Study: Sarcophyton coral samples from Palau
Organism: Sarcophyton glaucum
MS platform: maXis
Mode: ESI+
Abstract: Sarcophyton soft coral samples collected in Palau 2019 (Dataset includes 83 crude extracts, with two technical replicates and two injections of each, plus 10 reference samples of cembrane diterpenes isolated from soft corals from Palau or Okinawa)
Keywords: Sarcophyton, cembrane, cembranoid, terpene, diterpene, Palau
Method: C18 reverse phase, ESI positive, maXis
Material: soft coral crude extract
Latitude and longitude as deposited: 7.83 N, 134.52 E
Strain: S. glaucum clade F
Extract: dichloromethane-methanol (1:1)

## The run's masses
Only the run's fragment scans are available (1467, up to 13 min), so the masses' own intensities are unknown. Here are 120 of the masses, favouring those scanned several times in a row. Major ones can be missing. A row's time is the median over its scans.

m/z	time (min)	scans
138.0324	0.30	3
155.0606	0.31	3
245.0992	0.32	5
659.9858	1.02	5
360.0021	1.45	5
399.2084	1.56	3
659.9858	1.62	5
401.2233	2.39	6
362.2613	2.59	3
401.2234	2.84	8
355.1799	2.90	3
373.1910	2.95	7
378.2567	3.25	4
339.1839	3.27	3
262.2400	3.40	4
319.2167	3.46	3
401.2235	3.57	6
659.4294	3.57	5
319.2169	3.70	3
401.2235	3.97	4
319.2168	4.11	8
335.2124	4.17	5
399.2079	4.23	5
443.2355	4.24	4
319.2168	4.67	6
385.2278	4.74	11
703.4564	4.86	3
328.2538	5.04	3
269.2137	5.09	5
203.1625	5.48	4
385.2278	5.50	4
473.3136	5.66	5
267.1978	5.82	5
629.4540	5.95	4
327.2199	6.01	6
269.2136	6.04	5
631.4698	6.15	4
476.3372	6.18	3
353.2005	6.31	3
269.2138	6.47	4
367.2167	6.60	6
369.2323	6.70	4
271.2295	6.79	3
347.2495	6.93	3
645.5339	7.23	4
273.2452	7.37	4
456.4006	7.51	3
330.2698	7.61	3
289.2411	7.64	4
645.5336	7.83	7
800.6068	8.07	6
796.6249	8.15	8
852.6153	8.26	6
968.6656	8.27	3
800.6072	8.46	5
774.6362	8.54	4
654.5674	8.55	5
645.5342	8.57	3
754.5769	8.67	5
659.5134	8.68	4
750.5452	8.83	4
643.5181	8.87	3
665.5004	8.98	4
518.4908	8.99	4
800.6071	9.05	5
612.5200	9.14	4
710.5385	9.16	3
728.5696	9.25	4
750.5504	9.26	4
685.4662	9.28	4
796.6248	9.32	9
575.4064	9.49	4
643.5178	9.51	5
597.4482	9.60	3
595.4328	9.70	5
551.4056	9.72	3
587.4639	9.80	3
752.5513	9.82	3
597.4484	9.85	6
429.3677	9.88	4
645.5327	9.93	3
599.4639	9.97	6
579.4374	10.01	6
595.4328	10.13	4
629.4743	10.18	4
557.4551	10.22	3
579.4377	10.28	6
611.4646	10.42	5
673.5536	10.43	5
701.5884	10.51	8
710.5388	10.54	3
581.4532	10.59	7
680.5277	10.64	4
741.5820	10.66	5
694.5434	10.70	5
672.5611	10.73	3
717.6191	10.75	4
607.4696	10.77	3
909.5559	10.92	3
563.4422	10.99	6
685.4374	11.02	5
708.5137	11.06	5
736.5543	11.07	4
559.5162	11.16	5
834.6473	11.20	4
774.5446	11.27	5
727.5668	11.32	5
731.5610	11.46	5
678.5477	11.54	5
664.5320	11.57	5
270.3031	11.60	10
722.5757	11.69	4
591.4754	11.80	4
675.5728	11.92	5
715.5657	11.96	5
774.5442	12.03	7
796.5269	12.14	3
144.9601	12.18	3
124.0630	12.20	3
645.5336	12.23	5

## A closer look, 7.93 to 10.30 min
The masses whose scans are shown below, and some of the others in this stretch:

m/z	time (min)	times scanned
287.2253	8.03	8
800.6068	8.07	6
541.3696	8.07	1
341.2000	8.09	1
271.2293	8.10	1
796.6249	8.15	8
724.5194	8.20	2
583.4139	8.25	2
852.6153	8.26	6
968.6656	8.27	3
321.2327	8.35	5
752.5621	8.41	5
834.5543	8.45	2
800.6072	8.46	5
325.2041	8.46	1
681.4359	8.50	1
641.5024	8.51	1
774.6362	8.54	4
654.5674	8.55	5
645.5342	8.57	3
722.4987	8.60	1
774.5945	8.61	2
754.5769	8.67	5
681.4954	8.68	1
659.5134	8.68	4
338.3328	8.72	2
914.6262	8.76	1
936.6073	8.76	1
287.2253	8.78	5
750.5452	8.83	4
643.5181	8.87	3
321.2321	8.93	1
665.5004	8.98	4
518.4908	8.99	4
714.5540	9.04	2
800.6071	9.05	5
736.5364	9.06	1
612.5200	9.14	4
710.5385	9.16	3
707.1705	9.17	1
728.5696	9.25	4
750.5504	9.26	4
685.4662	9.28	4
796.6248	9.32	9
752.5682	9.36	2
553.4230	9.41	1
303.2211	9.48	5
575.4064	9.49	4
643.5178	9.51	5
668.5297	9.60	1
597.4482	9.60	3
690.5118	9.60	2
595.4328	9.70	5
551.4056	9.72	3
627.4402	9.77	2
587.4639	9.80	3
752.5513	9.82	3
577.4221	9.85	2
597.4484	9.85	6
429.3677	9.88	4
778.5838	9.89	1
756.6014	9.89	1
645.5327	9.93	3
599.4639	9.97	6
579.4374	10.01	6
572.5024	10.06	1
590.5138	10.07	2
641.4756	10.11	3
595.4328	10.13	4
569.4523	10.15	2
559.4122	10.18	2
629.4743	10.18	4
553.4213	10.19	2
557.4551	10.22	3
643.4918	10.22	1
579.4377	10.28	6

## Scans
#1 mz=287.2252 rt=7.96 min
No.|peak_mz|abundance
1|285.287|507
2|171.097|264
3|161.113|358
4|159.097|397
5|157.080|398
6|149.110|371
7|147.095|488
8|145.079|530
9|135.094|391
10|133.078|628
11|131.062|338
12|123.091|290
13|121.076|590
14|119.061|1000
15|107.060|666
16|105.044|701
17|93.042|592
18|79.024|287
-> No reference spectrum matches. Formula candidates: C16H32ClN2+ 0.11. Small ions: 119.061 C7H7N2+.

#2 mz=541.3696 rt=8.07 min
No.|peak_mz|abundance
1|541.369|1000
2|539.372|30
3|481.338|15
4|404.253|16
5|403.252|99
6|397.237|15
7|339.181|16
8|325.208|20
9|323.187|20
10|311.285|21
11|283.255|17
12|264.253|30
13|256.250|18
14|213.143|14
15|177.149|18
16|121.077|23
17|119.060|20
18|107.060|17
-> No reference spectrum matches. No formula scored well. Small ions: 119.060 C7H7N2+, 107.060 C6H7N2+.

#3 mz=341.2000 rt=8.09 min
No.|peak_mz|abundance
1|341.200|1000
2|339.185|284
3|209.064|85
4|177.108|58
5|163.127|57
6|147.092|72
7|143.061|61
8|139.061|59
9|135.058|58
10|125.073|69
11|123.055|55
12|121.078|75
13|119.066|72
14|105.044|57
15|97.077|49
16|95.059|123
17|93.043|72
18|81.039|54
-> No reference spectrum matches. No formula scored well. Small ions: 147.092 C9H11N2+, 143.061 C9H7N2+, 139.061 C5H7N4O+, 123.055 C6H7N2O+.

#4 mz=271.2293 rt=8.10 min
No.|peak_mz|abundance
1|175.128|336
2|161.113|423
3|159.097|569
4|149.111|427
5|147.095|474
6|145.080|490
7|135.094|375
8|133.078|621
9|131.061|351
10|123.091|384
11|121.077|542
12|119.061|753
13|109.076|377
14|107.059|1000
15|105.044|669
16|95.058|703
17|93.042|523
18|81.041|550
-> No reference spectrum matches. No formula scored well.

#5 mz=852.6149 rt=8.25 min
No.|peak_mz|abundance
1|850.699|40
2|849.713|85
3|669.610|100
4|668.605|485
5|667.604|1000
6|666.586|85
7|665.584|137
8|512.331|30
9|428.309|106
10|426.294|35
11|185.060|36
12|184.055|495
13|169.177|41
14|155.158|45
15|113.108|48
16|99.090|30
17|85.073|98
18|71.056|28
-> Best ion formula, uncertain: C48H87NO9P+.
Assigned peaks:
- 667.604: C45H79O3+
- 665.584: C38H82O6P+

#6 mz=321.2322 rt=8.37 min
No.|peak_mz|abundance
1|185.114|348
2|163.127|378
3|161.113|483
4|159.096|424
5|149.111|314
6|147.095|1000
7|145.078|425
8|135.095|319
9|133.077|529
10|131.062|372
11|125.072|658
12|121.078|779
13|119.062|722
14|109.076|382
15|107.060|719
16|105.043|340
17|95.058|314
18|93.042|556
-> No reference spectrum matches. No formula scored well. Small ions: 109.076 C6H9N2+, 107.060 C6H7N2+.

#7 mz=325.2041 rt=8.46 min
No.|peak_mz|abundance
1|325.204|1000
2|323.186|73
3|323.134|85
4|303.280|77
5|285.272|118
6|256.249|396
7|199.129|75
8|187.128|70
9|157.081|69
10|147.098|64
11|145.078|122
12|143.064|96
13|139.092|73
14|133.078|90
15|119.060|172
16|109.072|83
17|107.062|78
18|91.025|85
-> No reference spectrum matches. No formula scored well. Small ions: 119.060 C7H7N2+.

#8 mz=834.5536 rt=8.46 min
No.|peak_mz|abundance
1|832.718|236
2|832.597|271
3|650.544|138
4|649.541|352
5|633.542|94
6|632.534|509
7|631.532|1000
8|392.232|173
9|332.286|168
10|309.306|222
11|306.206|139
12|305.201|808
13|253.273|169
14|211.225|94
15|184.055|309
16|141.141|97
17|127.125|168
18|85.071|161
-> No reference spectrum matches. No formula scored well.

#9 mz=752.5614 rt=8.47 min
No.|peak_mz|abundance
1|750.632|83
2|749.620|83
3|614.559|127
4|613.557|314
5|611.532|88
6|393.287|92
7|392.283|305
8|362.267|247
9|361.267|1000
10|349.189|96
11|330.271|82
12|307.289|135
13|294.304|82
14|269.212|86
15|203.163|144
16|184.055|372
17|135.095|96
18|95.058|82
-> Best ion formula, uncertain: C43H79NO7P+. This scan alone may not settle the call.

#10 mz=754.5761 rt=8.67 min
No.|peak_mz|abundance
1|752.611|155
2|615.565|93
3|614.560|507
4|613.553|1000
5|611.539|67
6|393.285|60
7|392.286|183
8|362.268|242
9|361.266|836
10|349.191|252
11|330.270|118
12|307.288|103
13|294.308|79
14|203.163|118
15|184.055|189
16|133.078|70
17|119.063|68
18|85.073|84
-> Best ion formula, uncertain: C43H81NO7P+.

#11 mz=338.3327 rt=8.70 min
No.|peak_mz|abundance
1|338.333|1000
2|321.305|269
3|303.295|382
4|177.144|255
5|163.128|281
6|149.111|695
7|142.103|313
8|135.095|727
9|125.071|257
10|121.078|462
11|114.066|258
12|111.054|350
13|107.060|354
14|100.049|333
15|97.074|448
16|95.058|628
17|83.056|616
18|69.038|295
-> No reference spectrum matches. No formula scored well. Precursor loses NH3 to 321.305, H2O + NH3 to 303.295. Small ions: 125.071 C6H9N2O+, 114.066 C4H8N3O+, 107.060 C6H7N2+.

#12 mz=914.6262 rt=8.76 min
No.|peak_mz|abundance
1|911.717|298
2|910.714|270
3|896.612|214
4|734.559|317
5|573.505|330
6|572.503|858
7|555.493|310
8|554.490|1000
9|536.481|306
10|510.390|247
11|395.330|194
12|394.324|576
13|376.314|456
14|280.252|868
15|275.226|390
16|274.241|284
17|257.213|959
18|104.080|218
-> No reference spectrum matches. No formula scored well. Precursor loses H2O to 896.612, C6H12O6 to 734.559.

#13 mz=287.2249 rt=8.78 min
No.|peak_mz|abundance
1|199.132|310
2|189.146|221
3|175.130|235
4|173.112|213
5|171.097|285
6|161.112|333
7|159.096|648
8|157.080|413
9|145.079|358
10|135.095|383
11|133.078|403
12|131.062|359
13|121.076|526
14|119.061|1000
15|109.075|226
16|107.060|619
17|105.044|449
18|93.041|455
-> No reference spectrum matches. No formula scored well.

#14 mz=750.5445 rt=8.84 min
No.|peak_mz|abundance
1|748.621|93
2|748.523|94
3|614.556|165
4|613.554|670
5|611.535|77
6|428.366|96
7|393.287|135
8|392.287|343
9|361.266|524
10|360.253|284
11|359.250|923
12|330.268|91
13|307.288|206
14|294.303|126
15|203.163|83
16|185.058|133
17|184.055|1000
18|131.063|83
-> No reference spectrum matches. No formula scored well.

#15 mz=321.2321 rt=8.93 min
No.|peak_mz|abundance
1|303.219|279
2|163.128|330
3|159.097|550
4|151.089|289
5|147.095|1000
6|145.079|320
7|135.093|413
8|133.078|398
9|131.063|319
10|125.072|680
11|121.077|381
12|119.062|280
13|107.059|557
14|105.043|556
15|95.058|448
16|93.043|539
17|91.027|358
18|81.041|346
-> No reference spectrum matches. No formula scored well.

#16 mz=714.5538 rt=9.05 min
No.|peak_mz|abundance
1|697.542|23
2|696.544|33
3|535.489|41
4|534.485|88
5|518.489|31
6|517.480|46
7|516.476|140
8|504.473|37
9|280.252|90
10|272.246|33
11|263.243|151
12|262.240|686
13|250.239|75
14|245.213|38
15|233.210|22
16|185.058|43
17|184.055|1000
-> Best ion formula, uncertain: C40H76NO9+. This scan alone may not settle the call. Much of the strong signal is not assigned to this ion.

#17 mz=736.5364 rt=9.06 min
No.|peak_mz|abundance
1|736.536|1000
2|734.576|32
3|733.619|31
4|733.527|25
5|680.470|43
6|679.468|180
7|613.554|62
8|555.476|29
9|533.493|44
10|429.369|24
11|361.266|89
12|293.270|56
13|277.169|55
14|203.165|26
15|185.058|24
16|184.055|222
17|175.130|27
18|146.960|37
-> Best ion formula, uncertain: C40H75NNaO9+. This ion alone may not settle the call.

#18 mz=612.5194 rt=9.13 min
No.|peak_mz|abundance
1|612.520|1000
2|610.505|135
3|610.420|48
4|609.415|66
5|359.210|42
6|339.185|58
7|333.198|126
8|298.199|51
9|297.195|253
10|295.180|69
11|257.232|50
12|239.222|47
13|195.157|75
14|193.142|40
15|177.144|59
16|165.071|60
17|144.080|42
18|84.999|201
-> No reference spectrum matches. No formula scored well.

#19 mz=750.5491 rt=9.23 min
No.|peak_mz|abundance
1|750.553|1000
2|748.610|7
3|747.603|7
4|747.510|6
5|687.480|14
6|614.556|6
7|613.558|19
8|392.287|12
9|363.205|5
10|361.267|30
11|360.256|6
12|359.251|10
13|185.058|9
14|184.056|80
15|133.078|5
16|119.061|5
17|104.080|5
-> Best ion formula, uncertain: C41H77NNaO9+. This ion alone may not settle the call.

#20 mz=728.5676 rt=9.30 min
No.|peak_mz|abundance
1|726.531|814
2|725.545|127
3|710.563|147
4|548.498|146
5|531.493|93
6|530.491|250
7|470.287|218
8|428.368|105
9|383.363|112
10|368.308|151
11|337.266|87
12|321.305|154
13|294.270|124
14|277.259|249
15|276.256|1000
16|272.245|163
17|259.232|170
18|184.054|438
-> Best ion formula, uncertain: C41H78NO9+. This scan alone may not settle the call.

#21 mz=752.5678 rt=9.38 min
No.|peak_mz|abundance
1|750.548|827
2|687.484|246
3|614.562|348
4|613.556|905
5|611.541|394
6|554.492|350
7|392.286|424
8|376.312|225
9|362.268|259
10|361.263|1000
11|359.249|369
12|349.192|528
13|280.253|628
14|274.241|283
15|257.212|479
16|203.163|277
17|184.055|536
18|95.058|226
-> Best ion formula, uncertain: C43H78NO9+. This ion alone may not settle the call.

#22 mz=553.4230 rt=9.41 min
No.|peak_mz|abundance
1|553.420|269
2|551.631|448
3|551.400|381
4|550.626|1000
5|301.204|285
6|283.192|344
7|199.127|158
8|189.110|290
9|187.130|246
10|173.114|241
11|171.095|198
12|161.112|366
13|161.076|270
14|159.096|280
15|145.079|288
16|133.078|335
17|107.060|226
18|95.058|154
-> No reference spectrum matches. No formula scored well. Small ions: 107.060 C6H7N2+.

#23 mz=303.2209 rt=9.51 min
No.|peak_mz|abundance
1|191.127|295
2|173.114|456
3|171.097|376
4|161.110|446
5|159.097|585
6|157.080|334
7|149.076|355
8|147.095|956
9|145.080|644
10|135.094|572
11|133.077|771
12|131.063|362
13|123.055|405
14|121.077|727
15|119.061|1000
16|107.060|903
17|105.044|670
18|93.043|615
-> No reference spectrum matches. No formula scored well.

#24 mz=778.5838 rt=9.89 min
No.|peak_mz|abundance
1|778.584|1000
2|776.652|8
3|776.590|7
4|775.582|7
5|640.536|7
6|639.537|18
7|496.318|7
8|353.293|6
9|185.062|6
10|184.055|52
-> Best ion formula, uncertain: C43H81NNaO9+. This ion alone may not settle the call.

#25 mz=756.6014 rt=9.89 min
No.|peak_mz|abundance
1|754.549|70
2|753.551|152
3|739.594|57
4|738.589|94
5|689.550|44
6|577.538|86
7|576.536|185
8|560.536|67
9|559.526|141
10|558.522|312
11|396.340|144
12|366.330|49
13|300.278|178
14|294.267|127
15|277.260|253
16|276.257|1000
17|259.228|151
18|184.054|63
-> Best ion formula, uncertain: C43H82NO9+. This scan alone may not settle the call. Much of the strong signal is not assigned to this ion.

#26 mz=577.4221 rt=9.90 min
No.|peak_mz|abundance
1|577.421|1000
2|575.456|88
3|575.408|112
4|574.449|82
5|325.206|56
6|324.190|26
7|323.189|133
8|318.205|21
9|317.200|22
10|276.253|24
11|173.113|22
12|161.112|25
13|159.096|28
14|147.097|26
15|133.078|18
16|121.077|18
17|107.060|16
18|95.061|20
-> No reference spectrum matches. No formula scored well. Small ions: 95.061 C5H7N2+.

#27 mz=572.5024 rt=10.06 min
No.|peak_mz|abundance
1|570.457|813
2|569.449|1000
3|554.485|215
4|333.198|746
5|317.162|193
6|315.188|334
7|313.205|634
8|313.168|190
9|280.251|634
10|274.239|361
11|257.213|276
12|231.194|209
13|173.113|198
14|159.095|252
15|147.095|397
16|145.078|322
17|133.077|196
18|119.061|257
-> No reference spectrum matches. No formula scored well. Small ions: 119.061 C7H7N2+.

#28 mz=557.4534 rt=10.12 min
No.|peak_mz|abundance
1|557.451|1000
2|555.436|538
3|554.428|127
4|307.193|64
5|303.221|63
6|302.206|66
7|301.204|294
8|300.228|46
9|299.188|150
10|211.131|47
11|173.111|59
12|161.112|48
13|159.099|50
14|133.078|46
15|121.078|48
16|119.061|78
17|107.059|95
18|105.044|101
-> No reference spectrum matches. No formula scored well. Small ions: 119.061 C7H7N2+.

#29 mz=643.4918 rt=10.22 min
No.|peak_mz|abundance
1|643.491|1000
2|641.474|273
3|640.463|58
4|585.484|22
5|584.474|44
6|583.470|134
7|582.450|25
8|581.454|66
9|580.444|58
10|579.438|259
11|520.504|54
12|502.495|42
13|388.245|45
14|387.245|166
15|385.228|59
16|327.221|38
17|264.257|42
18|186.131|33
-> Best ion formula, uncertain: C38H68NaO6+. This scan alone may not settle the call.

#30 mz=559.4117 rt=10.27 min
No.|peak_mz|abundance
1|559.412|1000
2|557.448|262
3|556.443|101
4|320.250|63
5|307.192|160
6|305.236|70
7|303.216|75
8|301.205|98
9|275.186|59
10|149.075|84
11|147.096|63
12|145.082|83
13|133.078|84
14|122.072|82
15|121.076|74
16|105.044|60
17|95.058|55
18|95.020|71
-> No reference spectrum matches. No formula scored well.

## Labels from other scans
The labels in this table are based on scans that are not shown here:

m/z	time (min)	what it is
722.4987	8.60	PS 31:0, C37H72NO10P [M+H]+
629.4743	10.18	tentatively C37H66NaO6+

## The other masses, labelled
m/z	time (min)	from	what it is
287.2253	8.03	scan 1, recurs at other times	unknown (perhaps background, or a peak's tail)
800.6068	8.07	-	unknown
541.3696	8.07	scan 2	unknown
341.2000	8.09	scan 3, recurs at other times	unknown (perhaps background, or a peak's tail)
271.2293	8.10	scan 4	unknown
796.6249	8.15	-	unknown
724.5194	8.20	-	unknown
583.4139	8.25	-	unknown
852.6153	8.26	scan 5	tentatively C48H87NO9P+
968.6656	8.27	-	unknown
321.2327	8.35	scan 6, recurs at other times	unknown (perhaps background, or a peak's tail)
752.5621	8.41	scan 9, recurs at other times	tentatively C43H79NO7P+ (perhaps background, or a peak's tail)
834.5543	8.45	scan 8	unknown
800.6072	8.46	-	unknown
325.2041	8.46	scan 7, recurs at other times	unknown (perhaps background, or a peak's tail)
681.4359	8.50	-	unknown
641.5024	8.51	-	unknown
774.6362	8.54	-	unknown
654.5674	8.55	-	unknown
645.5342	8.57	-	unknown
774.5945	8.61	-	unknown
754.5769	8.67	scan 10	tentatively C43H81NO7P+
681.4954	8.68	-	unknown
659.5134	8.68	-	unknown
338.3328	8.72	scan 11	unknown
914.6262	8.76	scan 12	unknown
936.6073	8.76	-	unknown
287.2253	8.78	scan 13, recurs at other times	unknown (perhaps background, or a peak's tail)
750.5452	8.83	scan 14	unknown
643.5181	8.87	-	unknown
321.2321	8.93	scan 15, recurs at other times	unknown (perhaps background, or a peak's tail)
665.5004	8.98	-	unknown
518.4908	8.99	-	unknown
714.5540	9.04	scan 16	tentatively C40H76NO9+ (the spectrum may be mixed)
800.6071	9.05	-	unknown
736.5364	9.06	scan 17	tentatively C40H75NNaO9+
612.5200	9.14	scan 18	unknown
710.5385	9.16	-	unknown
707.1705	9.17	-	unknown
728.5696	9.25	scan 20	tentatively C41H78NO9+
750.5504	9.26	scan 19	tentatively C41H77NNaO9+
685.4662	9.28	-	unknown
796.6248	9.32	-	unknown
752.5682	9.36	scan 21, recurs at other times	tentatively C43H78NO9+ (perhaps background, or a peak's tail)
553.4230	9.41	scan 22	unknown
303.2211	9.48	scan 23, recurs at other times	unknown (perhaps background, or a peak's tail)
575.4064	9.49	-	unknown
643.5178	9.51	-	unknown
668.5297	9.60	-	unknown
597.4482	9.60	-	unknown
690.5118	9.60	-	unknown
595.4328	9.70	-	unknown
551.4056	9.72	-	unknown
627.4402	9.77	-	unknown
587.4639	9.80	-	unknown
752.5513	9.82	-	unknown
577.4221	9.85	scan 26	unknown
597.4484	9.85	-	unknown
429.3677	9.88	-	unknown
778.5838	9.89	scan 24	tentatively C43H81NNaO9+
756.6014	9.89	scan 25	tentatively C43H82NO9+ (the spectrum may be mixed)
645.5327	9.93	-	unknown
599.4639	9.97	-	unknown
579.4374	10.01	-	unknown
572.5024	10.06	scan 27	unknown
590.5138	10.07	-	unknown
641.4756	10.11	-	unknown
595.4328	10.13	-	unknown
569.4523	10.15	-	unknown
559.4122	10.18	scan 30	unknown
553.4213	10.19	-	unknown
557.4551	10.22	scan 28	unknown
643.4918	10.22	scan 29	tentatively C38H68NaO6+
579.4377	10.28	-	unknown